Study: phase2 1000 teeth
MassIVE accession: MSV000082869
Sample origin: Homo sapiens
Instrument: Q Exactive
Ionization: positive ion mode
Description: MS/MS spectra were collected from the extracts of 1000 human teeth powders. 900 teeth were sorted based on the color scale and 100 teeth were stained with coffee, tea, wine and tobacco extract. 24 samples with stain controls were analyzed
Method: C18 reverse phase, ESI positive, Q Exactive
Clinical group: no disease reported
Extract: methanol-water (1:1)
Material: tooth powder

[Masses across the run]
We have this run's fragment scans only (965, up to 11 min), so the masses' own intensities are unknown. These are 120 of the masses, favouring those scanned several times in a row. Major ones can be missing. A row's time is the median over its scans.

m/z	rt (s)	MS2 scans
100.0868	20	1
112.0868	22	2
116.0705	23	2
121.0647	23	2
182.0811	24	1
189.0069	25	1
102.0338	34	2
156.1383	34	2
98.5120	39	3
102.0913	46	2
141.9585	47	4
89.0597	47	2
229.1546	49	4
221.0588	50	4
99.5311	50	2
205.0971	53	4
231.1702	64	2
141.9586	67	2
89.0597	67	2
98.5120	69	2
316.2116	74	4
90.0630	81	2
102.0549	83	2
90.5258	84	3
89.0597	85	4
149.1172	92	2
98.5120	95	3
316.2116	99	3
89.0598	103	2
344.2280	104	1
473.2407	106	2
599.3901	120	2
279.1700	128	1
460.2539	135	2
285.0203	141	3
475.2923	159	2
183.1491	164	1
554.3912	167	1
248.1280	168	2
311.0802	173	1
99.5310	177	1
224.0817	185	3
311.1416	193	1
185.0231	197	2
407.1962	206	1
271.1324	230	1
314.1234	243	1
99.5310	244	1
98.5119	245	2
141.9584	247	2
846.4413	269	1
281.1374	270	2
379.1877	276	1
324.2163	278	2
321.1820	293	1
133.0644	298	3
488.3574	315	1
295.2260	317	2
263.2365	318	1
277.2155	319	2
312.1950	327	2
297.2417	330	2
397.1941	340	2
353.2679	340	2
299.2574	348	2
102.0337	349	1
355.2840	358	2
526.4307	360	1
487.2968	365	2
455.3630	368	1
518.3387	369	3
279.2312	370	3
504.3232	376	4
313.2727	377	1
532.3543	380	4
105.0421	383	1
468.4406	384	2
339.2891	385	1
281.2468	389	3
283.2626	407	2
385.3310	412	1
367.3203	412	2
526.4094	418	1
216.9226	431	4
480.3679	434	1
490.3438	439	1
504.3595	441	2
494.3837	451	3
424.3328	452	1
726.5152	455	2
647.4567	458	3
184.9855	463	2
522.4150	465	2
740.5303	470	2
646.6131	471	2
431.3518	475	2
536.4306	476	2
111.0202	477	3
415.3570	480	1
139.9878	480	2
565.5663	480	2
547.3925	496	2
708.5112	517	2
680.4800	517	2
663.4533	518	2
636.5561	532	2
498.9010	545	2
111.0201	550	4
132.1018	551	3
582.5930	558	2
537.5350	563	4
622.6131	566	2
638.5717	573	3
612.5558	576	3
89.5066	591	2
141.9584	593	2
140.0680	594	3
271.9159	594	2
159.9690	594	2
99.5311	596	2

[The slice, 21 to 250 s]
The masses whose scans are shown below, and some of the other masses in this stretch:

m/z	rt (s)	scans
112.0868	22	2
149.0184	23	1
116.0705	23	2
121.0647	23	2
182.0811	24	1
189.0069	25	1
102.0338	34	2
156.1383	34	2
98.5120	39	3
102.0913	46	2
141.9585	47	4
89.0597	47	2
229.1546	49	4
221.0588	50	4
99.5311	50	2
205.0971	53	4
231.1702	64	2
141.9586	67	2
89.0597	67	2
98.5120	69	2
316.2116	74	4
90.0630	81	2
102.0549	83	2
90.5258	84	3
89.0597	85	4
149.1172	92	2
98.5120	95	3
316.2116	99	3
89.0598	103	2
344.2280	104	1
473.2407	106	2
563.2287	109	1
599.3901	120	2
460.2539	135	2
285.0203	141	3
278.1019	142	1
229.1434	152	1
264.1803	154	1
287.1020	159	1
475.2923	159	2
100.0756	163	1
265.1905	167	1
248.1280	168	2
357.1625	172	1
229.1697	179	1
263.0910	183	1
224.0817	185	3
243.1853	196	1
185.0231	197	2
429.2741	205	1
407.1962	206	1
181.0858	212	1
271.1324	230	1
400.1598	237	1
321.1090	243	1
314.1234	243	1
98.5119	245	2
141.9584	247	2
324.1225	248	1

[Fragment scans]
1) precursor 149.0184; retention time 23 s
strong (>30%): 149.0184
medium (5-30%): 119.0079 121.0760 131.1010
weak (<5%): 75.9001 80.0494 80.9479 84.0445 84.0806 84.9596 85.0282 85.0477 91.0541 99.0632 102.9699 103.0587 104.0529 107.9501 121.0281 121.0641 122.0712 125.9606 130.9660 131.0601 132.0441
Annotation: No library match. Formula: undetermined. Losses from the precursor: CH2O to 119.0079.

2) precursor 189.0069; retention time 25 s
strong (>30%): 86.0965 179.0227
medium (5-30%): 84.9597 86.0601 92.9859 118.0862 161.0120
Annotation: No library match. Formula: undetermined. Losses from the precursor: CO to 161.0120.

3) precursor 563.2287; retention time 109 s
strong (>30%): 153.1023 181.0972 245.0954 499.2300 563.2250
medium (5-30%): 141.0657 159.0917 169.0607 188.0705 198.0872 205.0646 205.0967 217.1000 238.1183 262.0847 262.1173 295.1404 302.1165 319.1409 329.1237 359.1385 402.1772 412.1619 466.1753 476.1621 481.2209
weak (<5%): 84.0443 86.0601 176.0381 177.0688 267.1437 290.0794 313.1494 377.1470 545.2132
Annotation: C25H35N6O7S+; most likely C25H34N6O7S as [M+H]+. No structure assigned. Estimated probability 0.91.
Candidates for C25H34N6O7S [M+H]+, with the chance of each:
- CS(=O)CCC(NC(=O)C1CCCN1)C(=O)NCC(=O)NCC(=O)NC(Cc1c[nH]c2ccccc12)C(=O)O (in silico): 0.22
- other: 0.78
Fragment ions:
- 84.0443 = C4H6NO+
- 86.0601 = C4H8NO+
- 141.0657 = C6H9N2O2+
- 153.1023 = C8H13N2O+
- 159.0917 = C10H11N2+
- 169.0607 = C7H9N2O3+
- 176.0381 = C6H10NO3S+
- 177.0688 = C6H13N2O2S+
- 181.0972 = C9H13N2O2+
- 188.0705 = C11H10NO2+
- 198.0872 = C8H12N3O3+
- 205.0967 = C11H13N2O2+
- 238.1183 = C11H16N3O3+
- 262.0847 = C9H16N3O4S+
- 290.0794 = C10H16N3O5S+
- 295.1404 = C13H19N4O4+
- 402.1772 = C19H24N5O5+
- 412.1619 = C20H22N5O5+
- 466.1753 = C20H28N5O6S+ loss of C5H7NO
- 499.2300 = C24H31N6O6+ loss of CH4OS
- 563.2250 = precursor

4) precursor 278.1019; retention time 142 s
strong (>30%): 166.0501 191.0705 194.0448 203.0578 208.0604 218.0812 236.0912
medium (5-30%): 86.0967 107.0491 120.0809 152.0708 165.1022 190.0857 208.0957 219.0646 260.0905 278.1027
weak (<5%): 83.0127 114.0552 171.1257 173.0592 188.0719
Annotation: Composition C14H16NO5+; not identified further. Estimated probability 0.97.
Fragment ions:
- 83.0127 = C4H3O2+
- 107.0491 = C7H7O+
- 114.0552 = C5H8NO2+
- 120.0809 = C8H10N+
- 152.0708 = C8H10NO2+
- 166.0501 = C8H8NO3+
- 173.0592 = C11H9O2+
- 190.0857 = C11H12NO2+ loss of C3H4O3
- 191.0705 = C11H11O3+ loss of C3H5NO2
- 194.0448 = C9H8NO4+ loss of C5H8O
- 203.0578 = C11H9NO3+•
- 208.0604 = C10H10NO4+ loss of C4H6O
- 208.0957 = C11H14NO3+ loss of C3H2O2
- 218.0812 = C12H12NO3+ loss of C2H4O2
- 219.0646 = C12H11O4+ loss of C2H5NO
- 236.0912 = C12H14NO4+ loss of C2H2O
- 260.0905 = C14H14NO4+ loss of H2O
- 278.1027 = precursor

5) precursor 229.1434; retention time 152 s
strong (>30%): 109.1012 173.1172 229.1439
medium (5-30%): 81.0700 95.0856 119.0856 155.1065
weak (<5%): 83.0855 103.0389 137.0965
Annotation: Composition C12H21O4+; not identified further. Estimated probability 1.00.
Fragment ions:
- 81.0700 = C6H9+
- 83.0855 = C6H11+
- 95.0856 = C7H11+
- 103.0389 = C4H7O3+
- 109.1012 = C8H13+
- 119.0856 = C9H11+
- 137.0965 = C9H13O+ loss of C3H8O3
- 155.1065 = C9H15O2+ loss of C3H6O2
- 173.1172 = C9H17O3+ loss of C3H4O
- 229.1439 = precursor

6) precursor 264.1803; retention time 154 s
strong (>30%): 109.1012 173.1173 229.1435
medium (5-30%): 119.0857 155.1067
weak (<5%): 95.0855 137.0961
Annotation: Tentatively the lipid MG 9:1;O (C12H22O5, [M+NH4]+). Estimated probability 0.57.
Fragment ions:
- 95.0855 = C7H11+
- 109.1012 = C8H13+
- 119.0857 = C9H11+
- 137.0961 = C9H13O+
- 155.1067 = C9H15O2+
- 173.1173 = C9H17O3+ loss of C3H9NO2
- 229.1435 = C12H21O4+ loss of H2O + NH3

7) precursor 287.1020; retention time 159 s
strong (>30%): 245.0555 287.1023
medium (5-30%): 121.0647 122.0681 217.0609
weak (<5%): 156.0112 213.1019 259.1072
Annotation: Composition C15H15N2O4+; not identified further. Estimated probability 0.95.
Fragment ions:
- 121.0647 = C8H9O+
- 213.1019 = C13H13N2O+ loss of C2H2O3
- 217.0609 = C11H9N2O3+ loss of C4H6O
- 245.0555 = C12H9N2O4+ loss of C3H6
- 259.1072 = C14H15N2O3+ loss of CO
- 287.1023 = precursor

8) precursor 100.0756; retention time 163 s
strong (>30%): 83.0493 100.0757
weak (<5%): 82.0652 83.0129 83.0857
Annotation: Composition C5H10NO+; not identified further. Estimated probability 1.00.
Fragment ions:
- 82.0652 = C5H8N+ loss of H2O
- 83.0493 = C5H7O+ loss of NH3
- 100.0757 = precursor

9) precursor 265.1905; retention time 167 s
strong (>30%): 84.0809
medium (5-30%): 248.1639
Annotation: Composition C15H25N2O2+; not identified further. Estimated probability 0.97.
Fragment ions:
- 84.0809 = C5H10N+
- 248.1639 = C15H22NO2+ loss of NH3

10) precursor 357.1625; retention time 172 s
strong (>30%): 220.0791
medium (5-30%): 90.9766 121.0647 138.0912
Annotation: Ion formula probably C20H25N2O2S+. Estimated probability 0.77.
Fragment ions:
- 121.0647 = C8H9O+
- 138.0912 = C8H12NO+
- 220.0791 = C12H14NOS+

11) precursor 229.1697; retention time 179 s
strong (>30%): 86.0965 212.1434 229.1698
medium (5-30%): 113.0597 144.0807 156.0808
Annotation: C15H21N2+; most likely C15H20N2 as [M+H]+. No structure assigned. Estimated probability 0.83.
Fragment ions:
- 86.0965 = C5H12N+
- 144.0807 = C10H10N+ loss of C5H11N
- 156.0808 = C11H10N+ loss of C4H11N
- 212.1434 = C15H18N+ loss of NH3
- 229.1698 = precursor

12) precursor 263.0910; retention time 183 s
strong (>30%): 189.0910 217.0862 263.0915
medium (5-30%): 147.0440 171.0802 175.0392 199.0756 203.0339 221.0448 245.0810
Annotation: C14H15O5+; most likely C14H14O5 as [M+H]+. No structure assigned. Estimated probability 0.94.
Candidates for C14H14O5 [M+H]+, with the chance of each:
- 3-butyl-4-(3,4-dihydroxyphenyl)furan-2,5-dione, CCCCC1=C(c2ccc(O)c(O)c2)C(=O)OC1=O: 0.15
- O=Cc1c(O)c2c(c3c1CC(O)OC3=O)CCCC2: 0.09
- other: 0.76
Fragment ions:
- 147.0440 = C9H7O2+
- 171.0802 = C12H11O+ loss of C2H4O4
- 175.0392 = C10H7O3+ loss of C4H8O2
- 189.0910 = C12H13O2+ loss of C2H2O3
- 199.0756 = C13H11O2+ loss of CH2O2 + H2O
- 203.0339 = C11H7O4+ loss of C3H8O
- 217.0862 = C13H13O3+ loss of CH2O2
- 221.0448 = C11H9O5+ loss of C3H6
- 245.0810 = C14H13O4+ loss of H2O
- 263.0915 = precursor

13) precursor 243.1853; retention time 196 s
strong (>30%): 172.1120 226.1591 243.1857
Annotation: C16H23N2+; most likely C16H22N2 as [M+H]+. No structure assigned. Estimated probability 0.97.
Fragment ions:
- 172.1120 = C12H14N+ loss of C4H9N
- 226.1591 = C16H20N+ loss of NH3
- 243.1857 = precursor

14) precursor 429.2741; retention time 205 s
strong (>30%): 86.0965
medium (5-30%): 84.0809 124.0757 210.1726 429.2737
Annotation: Ion formula probably C25H37N2O4+. Estimated probability 0.70.
Fragment ions:
- 84.0809 = C5H10N+
- 86.0965 = C5H12N+
- 124.0757 = C7H10NO+
- 429.2737 = precursor

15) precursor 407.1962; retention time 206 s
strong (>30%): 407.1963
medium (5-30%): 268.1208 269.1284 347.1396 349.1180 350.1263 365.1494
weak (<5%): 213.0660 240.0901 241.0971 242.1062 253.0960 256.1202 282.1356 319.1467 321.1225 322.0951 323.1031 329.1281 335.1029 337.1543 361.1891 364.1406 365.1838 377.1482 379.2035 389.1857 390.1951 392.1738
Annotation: Composition C24H27N2O4+; not identified further. Estimated probability 0.98.
Fragment ions:
- 213.0660 = C12H9N2O2+
- 241.0971 = C14H13N2O2+
- 253.0960 = C15H13N2O2+
- 268.1208 = C16H16N2O2+•
- 269.1284 = C16H17N2O2+
- 321.1225 = C19H17N2O3+ loss of C5H10O
- 322.0951 = C18H14N2O4+•
- 323.1031 = C18H15N2O4+ loss of C6H12
- 329.1281 = C21H17N2O2+
- 335.1029 = C19H15N2O4+ loss of C5H12
- 337.1543 = C20H21N2O3+ loss of C4H6O
- 347.1396 = C21H19N2O3+ loss of C3H8O
- 349.1180 = C20H17N2O4+ loss of C4H10
- 350.1263 = C20H18N2O4+•
- 361.1891 = C23H25N2O2+ loss of CH2O2
- 364.1406 = C21H20N2O4+•
- 365.1494 = C21H21N2O4+ loss of C3H6
- 377.1482 = C22H21N2O4+ loss of C2H6
- 379.2035 = C23H27N2O3+ loss of CO
- 389.1857 = C24H25N2O3+ loss of H2O
- 392.1738 = C23H24N2O4+•
- 407.1963 = precursor

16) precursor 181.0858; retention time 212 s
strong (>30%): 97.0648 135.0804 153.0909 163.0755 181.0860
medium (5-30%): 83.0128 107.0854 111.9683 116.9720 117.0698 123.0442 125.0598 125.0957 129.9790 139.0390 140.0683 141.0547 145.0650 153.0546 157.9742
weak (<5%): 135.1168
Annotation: C10H13O3+; most likely C10H12O3 as [M+H]+. No structure assigned. Estimated probability 0.70.
Candidates for C10H12O3 [M+H]+, with the chance of each:
- CC1=C(O)C(=O)C(C(C)C)=CC1=O: 0.24
- other: 0.76
Fragment ions:
- 83.0128 = C4H3O2+ loss of C6H10O
- 97.0648 = C6H9O+ loss of C4H4O2
- 107.0854 = C8H11+ loss of C2H2O3
- 117.0698 = C9H9+ loss of CH2O2 + H2O
- 123.0442 = C7H7O2+ loss of C3H6O
- 125.0598 = C7H9O2+ loss of C3H4O
- 125.0957 = C8H13O+ loss of C2O2
- 135.0804 = C9H11O+ loss of CH2O2
- 139.0390 = C7H7O3+ loss of C3H6
- 141.0547 = C7H9O3+ loss of C3H4
- 145.0650 = C10H9O+ loss of 2 H2O
- 153.0546 = C8H9O3+ loss of C2H4
- 153.0909 = C9H13O2+ loss of CO
- 163.0755 = C10H11O2+ loss of H2O
- 181.0860 = precursor

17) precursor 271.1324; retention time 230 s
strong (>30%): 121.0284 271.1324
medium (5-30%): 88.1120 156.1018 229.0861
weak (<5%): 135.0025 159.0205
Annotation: C17H19O3+; most likely C17H18O3 as [M+H]+. No structure assigned. Estimated probability 0.98.
Fragment ions:
- 121.0284 = C7H5O2+
- 229.0861 = C14H13O3+ loss of C3H6
- 271.1324 = precursor

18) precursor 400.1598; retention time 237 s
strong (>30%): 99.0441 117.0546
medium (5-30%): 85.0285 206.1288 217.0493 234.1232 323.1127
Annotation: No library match. Formula: undetermined. Low-mass fragments fit 117.0546 C5H9O3+, 99.0441 C5H7O2+, 85.0285 C4H5O2+.

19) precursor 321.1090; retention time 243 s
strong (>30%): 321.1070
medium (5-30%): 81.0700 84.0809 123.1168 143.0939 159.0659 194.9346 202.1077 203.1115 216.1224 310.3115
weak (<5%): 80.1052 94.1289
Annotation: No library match. Formula: undetermined. Low-mass fragments fit 123.1168 C9H15+, 84.0809 C5H10N+, 81.0700 C6H9+.

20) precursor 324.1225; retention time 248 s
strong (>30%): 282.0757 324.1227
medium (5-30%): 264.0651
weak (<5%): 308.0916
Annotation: Composition C19H18NO4+; not identified further. Estimated probability 0.99.
Fragment ions:
- 264.0651 = C16H10NO3+ loss of C3H8O
- 282.0757 = C16H12NO4+ loss of C3H6
- 308.0916 = C18H14NO4+ loss of CH4
- 324.1227 = precursor

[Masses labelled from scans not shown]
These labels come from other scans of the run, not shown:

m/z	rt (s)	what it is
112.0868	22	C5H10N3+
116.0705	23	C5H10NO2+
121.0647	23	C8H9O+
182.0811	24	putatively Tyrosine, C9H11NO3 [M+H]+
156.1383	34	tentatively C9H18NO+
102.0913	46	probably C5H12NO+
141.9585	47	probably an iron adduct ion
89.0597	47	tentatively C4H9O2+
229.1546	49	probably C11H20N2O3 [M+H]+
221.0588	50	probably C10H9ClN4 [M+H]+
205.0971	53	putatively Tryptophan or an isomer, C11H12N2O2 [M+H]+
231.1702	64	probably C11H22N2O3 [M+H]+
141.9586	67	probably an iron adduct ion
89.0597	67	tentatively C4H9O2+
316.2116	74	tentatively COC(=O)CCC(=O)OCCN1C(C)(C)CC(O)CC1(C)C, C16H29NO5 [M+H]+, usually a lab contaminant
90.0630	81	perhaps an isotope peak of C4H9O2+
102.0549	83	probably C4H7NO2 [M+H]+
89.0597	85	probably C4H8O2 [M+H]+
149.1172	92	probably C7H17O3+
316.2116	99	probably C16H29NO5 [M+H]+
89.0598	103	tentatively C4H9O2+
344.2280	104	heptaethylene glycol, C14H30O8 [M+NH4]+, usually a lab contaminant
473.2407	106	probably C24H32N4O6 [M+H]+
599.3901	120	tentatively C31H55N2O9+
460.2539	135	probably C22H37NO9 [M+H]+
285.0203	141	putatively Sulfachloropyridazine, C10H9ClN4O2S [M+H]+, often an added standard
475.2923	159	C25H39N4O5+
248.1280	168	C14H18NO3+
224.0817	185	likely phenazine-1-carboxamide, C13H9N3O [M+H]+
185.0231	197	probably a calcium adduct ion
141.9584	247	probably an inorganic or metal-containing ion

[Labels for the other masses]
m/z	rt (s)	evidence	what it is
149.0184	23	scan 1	not assigned
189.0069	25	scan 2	not assigned
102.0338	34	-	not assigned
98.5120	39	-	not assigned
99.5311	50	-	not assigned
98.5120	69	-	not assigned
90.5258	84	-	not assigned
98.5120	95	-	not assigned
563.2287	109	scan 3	probably C25H34N6O7S [M+H]+
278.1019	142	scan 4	C14H16NO5+
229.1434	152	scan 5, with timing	probably [M+H-H2O]+ of the molecule that gives 264.1803 (tentatively MG 9:1;O)
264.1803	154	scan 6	tentatively MG 9:1;O, C12H22O5 [M+NH4]+
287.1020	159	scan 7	C15H15N2O4+
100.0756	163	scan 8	C5H10NO+
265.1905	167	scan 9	C15H25N2O2+
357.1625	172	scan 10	tentatively C20H25N2O2S+
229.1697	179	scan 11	probably C15H20N2 [M+H]+
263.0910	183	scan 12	probably C14H14O5 [M+H]+
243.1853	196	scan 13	probably C16H22N2 [M+H]+
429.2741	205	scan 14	tentatively C25H37N2O4+
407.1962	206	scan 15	C24H27N2O4+
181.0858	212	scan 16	probably C10H12O3 [M+H]+
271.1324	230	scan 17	probably C17H18O3 [M+H]+
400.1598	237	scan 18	not assigned
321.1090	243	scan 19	not assigned
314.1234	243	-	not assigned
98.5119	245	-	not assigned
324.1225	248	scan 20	C19H18NO4+

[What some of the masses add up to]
- At 154 s, 2 masses probably come from one molecule, tentatively MG 9:1;O (C12H22O5): 264.1803 [M+NH4]+ and 229.1434 [M+H-H2O]+.